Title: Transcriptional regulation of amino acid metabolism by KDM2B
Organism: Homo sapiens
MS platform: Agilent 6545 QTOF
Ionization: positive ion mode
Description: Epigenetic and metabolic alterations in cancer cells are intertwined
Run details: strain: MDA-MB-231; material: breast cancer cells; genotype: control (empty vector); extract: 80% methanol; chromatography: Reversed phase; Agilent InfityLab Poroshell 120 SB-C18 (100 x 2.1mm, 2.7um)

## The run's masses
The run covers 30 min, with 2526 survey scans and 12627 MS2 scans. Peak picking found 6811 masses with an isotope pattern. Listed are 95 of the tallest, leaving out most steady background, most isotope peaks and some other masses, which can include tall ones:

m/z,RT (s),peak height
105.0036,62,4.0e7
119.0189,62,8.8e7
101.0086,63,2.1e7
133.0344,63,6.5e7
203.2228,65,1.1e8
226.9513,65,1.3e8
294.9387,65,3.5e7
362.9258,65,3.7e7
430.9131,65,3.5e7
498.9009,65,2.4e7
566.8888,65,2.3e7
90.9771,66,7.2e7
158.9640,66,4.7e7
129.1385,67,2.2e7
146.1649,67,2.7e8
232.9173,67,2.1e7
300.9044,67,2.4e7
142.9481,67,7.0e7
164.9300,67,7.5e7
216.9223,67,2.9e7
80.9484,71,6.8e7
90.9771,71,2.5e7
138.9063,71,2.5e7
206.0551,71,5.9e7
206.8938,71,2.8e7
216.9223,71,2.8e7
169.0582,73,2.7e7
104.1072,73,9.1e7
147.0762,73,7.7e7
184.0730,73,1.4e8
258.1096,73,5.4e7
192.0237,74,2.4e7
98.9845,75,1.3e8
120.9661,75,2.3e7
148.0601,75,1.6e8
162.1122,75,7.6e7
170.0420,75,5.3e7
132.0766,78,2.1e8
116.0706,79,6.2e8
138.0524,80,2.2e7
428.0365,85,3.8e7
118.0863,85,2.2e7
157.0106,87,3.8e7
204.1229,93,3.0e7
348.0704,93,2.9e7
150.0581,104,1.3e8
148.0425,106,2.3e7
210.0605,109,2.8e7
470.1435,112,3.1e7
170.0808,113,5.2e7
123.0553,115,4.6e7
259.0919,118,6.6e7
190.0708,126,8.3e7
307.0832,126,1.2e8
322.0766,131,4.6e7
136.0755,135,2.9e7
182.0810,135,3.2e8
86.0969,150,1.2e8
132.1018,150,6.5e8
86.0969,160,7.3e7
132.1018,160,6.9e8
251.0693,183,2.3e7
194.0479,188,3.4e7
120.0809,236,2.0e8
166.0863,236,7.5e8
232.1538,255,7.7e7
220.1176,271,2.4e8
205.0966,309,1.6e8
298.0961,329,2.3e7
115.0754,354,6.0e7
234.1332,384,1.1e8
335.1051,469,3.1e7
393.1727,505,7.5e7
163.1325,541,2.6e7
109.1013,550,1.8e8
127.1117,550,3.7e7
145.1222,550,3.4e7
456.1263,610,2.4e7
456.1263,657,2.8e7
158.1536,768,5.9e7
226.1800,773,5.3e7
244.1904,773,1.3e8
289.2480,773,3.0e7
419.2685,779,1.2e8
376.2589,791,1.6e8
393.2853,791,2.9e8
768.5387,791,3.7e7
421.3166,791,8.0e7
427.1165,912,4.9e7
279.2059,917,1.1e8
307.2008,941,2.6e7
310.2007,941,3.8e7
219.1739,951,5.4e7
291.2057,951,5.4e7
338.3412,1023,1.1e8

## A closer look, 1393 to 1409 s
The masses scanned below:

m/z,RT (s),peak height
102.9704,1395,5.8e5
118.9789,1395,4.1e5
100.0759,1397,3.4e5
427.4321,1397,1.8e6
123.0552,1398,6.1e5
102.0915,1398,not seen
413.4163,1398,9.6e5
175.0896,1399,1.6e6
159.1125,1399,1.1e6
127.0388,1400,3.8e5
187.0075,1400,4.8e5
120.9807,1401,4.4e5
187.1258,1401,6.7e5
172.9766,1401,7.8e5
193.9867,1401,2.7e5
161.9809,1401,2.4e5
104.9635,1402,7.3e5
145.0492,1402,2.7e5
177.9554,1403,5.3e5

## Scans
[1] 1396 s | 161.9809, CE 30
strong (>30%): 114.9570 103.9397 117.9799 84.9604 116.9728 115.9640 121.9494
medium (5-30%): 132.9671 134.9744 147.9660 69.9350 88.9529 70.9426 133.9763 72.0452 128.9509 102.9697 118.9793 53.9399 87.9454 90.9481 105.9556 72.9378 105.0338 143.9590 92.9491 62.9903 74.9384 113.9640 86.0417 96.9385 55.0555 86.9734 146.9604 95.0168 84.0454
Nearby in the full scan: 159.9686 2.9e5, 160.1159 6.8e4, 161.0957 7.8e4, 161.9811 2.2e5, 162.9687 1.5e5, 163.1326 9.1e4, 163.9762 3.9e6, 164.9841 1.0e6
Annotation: Likely inorganic or metal-containing ion. Estimated probability 0.80.

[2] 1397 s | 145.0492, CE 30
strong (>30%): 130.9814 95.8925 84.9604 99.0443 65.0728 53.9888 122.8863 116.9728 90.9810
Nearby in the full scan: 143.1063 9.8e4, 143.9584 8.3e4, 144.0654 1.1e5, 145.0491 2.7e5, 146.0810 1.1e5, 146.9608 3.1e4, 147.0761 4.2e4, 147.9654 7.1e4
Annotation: Composition C6H9O4+; not identified further. Possibly formed in the source. Much of the strong signal is not assigned to this ion.

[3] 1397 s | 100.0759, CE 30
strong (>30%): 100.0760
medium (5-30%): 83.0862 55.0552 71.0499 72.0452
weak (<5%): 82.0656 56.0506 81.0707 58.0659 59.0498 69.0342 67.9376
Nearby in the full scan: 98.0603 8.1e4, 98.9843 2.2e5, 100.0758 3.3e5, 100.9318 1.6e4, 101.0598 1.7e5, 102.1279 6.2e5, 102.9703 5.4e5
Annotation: Ion formula probably C5H10NO+. Estimated probability 0.85.
Peak formulas, by exact mass:
  100.0760 precursor
  82.0656 C5H8N+ (H2O lost)
  72.0452 C3H6NO+ (C2H4 lost)
  71.0499 C4H7O+ (CH3N lost)
  69.0342 C4H5O+ (CH5N lost)
  59.0498 C3H7O+ (C2H3N lost)
  58.0659 C3H8N+ (C2H2O lost)
  56.0506 C3H6N+ (C2H4O lost)
  55.0552 C4H7+ (CH3NO lost)

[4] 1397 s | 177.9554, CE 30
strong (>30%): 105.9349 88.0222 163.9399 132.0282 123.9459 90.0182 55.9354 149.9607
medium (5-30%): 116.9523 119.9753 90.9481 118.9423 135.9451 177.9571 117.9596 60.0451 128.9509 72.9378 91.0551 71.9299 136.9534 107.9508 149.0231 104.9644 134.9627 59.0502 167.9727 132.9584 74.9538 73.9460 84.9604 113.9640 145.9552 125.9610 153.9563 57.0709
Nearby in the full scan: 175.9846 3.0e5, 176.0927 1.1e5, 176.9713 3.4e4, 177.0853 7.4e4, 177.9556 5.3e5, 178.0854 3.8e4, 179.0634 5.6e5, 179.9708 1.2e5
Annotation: Likely inorganic or metal-containing ion. Estimated probability 0.80.

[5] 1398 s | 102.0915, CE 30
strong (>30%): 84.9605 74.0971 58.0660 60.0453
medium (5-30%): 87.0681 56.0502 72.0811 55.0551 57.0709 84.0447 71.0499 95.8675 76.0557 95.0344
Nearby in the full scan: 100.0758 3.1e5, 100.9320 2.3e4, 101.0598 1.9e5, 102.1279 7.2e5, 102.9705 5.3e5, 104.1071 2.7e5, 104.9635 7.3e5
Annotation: Ion formula probably C5H12NO+. Estimated probability 0.84.
Peak formulas, by exact mass:
  74.0971 C4H12N+ (CO lost)
  72.0811 C4H10N+ (CH2O lost)
  71.0499 C4H7O+ (CH5N lost)
  60.0453 C2H6NO+ (C3H6 lost)
  58.0660 C3H8N+ (C2H4O lost)
  57.0709 C4H9+ (CH3NO lost)
  56.0502 C3H6N+ (C2H6O lost)
  55.0551 C4H7+ (CH5NO lost)

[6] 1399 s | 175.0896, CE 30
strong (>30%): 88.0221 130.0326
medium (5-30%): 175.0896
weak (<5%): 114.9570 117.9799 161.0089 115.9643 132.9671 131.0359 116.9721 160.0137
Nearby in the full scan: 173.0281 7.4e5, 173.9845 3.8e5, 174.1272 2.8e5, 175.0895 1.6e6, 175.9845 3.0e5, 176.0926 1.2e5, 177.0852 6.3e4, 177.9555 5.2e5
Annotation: C7H15N2OS+; most likely C7H14N2OS as [M+H]+. No structure assigned. Estimated probability 0.89.
Peak formulas, by exact mass:
  175.0896 precursor
  130.0326 C5H8NOS+ (C2H7N lost)
  88.0221 C3H6NS+ (C4H9NO lost)
Chance of each structure for C7H14N2OS [M+H]+:
  N,N-dimethylmorpholine-4-carbothioamide, CN(C)C(=S)N1CCOCC1, p=0.36
  none of these, p=0.64

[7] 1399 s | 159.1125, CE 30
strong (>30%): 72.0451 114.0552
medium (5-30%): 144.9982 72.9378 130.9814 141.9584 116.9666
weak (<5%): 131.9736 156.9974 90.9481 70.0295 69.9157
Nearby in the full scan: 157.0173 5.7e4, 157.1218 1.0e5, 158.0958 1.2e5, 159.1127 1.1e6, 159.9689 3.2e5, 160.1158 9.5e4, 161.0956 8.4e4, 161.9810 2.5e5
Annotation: Tentatively N,N-dimethylmorpholine-4-carboxamide, CN(C)C(=O)N1CCOCC1 or a related isomer (C7H14N2O2, [M+H]+). Estimated probability 0.51.
Peak formulas, by exact mass:
  114.0552 C5H8NO2+ (C2H7N lost)
  72.0451 C3H6NO+ (C4H9NO lost)
Chance of each structure for C7H14N2O2 [M+H]+:
  N,N-dimethylmorpholine-4-carboxamide, CN(C)C(=O)N1CCOCC1, p=0.48
  none of these, p=0.52

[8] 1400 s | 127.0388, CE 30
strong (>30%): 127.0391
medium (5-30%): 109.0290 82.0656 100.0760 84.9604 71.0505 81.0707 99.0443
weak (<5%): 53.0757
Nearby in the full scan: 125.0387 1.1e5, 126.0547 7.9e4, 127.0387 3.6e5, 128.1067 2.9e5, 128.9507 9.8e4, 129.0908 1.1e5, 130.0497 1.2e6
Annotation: Ion formula probably C6H7O3+.

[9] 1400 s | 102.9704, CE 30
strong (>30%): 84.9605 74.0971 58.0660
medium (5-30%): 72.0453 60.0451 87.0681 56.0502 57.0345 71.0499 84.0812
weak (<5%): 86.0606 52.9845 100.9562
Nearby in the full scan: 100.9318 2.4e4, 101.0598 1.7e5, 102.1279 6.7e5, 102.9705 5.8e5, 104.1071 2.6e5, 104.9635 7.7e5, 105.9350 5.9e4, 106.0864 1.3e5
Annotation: Mass differences fit H2O to 84.9605.

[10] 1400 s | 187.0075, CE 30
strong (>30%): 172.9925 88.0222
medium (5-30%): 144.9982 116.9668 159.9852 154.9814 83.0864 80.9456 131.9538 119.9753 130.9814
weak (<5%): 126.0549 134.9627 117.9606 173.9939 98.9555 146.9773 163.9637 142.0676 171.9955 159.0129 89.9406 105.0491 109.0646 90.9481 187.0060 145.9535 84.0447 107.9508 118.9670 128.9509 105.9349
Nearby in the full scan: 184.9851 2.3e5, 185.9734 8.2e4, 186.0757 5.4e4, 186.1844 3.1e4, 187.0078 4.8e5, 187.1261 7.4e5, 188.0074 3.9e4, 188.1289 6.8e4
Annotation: No confident match or formula. The spectrum may be mixed.

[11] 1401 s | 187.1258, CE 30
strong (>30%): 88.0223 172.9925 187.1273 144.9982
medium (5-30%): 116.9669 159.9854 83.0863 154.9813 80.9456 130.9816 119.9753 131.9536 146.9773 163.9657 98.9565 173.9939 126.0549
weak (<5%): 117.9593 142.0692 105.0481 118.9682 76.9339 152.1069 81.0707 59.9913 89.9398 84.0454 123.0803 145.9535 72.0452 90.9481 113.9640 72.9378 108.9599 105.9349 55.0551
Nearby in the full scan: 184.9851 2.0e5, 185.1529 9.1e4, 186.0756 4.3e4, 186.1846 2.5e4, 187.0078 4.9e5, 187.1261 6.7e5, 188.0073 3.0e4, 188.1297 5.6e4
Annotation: C9H19N2S+; most likely C9H18N2S as [M+H]+. No structure assigned. Much of the strong signal is not assigned to this ion.

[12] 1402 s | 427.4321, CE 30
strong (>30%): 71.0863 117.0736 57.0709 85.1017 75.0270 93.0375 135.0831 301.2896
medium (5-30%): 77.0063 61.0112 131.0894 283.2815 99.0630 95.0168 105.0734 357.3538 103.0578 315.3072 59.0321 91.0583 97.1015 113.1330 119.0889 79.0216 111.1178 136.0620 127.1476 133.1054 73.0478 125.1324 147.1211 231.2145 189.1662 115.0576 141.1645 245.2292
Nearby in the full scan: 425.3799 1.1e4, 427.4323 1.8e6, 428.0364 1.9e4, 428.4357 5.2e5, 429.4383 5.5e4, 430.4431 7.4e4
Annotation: Low-mass fragments fit 141.1645 C10H21+, 136.0620 C5H6N5+, 125.1324 C9H17+, 113.1330 C8H17+, 111.1178 C8H15+, 97.1015 C7H13+, 85.1017 C6H13+, 71.0863 C5H11+.

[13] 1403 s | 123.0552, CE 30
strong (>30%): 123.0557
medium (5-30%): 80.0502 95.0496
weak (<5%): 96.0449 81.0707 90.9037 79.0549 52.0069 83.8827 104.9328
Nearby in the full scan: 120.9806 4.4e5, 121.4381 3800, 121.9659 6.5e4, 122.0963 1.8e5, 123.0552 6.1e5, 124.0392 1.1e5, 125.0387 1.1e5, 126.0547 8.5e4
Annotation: [M+H]+ of C6H6N2O; best candidate, uncertain: Nicotinamide, NC(=O)c1cccnc1.

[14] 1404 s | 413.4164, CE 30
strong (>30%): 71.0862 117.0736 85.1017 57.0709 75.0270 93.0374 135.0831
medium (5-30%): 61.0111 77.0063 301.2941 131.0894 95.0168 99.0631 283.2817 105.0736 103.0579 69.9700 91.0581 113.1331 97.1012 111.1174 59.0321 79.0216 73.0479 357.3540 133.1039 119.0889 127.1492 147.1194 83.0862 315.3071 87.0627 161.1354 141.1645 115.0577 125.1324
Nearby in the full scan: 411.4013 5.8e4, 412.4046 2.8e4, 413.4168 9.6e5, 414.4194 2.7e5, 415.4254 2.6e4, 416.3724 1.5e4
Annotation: Low-mass fragments fit 141.1645 C10H21+, 125.1324 C9H17+, 113.1331 C8H17+, 111.1174 C8H15+, 97.1012 C7H13+, 85.1017 C6H13+, 83.0862 C6H11+, 71.0862 C5H11+.

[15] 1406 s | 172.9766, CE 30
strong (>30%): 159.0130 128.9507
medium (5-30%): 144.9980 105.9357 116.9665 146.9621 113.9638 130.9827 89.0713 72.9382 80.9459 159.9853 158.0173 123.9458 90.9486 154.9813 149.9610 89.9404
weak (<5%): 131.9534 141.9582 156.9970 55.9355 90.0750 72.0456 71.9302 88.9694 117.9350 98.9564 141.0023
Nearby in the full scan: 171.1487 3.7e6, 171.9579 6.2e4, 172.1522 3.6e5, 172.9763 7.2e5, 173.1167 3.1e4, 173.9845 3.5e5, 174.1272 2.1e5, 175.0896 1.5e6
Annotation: Likely inorganic or metal-containing ion. Estimated probability 0.80.

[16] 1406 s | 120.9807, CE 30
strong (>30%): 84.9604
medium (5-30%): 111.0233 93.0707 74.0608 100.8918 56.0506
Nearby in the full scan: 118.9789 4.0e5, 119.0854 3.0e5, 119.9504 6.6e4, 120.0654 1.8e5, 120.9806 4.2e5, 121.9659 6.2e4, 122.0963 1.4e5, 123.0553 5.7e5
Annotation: Reads as calcium adduct ion (CaC2H4NONa+). A better scan would help confirm this. Estimated probability 0.72.

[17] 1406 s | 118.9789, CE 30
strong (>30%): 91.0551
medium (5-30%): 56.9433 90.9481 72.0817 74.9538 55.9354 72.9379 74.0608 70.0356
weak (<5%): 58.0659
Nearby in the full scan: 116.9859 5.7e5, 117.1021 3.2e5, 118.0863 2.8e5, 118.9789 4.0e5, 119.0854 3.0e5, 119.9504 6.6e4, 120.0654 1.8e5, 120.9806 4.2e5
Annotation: Likely inorganic or metal-containing ion. A better scan would help confirm this. Estimated probability 0.78.

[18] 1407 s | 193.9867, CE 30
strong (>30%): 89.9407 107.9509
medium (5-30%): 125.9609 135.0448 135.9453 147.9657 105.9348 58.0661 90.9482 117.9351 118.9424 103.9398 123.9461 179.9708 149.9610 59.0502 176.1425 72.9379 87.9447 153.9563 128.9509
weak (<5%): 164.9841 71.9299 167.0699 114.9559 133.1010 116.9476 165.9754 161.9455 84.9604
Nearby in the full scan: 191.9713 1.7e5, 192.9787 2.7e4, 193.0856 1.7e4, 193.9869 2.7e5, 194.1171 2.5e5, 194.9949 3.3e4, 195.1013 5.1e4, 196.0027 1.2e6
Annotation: Likely inorganic or metal-containing ion. Estimated probability 0.80.

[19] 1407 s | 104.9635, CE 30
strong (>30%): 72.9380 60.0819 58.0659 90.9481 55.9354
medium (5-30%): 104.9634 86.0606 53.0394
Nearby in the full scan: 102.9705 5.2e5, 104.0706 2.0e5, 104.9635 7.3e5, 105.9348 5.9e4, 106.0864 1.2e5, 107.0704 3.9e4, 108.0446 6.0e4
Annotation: Reads as iron adduct ion (FeCH5O2+). Estimated probability 0.97.

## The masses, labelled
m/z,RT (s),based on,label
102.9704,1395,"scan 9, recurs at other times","unknown (perhaps background, or a peak's tail)"
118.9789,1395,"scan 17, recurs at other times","probably an inorganic or metal-containing ion (perhaps background, or a peak's tail)"
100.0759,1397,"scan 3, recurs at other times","tentatively C5H10NO+ (perhaps background, or a peak's tail)"
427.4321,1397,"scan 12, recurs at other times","unknown (perhaps background, or a peak's tail)"
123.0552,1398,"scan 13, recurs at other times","tentatively Nicotinamide, C6H6N2O [M+H]+ (perhaps background, or a peak's tail)"
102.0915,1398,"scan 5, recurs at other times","tentatively C5H12NO+ (not in the survey scan, so doubtful) (perhaps background, or a peak's tail)"
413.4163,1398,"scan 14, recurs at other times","unknown (perhaps background, or a peak's tail)"
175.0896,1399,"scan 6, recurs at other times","probably C7H14N2OS [M+H]+ (perhaps background, or a peak's tail)"
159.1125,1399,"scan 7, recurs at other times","tentatively N,N-dimethylmorpholine-4-carboxamide or an isomer, C7H14N2O2 [M+H]+ (perhaps background, or a peak's tail)"
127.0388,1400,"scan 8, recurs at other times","tentatively C6H7O3+ (perhaps background, or a peak's tail)"
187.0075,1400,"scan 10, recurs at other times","unknown (perhaps background, or a peak's tail)"
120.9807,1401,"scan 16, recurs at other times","probably a calcium adduct ion (perhaps background, or a peak's tail)"
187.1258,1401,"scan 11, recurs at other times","probably C9H18N2S [M+H]+ (the spectrum may be mixed) (perhaps background, or a peak's tail)"
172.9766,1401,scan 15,probably an inorganic or metal-containing ion
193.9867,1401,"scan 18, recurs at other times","probably an inorganic or metal-containing ion (perhaps background, or a peak's tail)"
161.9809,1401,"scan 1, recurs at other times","probably an inorganic or metal-containing ion (perhaps background, or a peak's tail)"
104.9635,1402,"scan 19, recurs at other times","probably an iron adduct ion (perhaps background, or a peak's tail)"
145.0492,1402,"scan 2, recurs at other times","probably C6H9O4+ (the spectrum may be mixed) (perhaps background, or a peak's tail)"
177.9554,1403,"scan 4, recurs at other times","probably an inorganic or metal-containing ion (perhaps background, or a peak's tail)"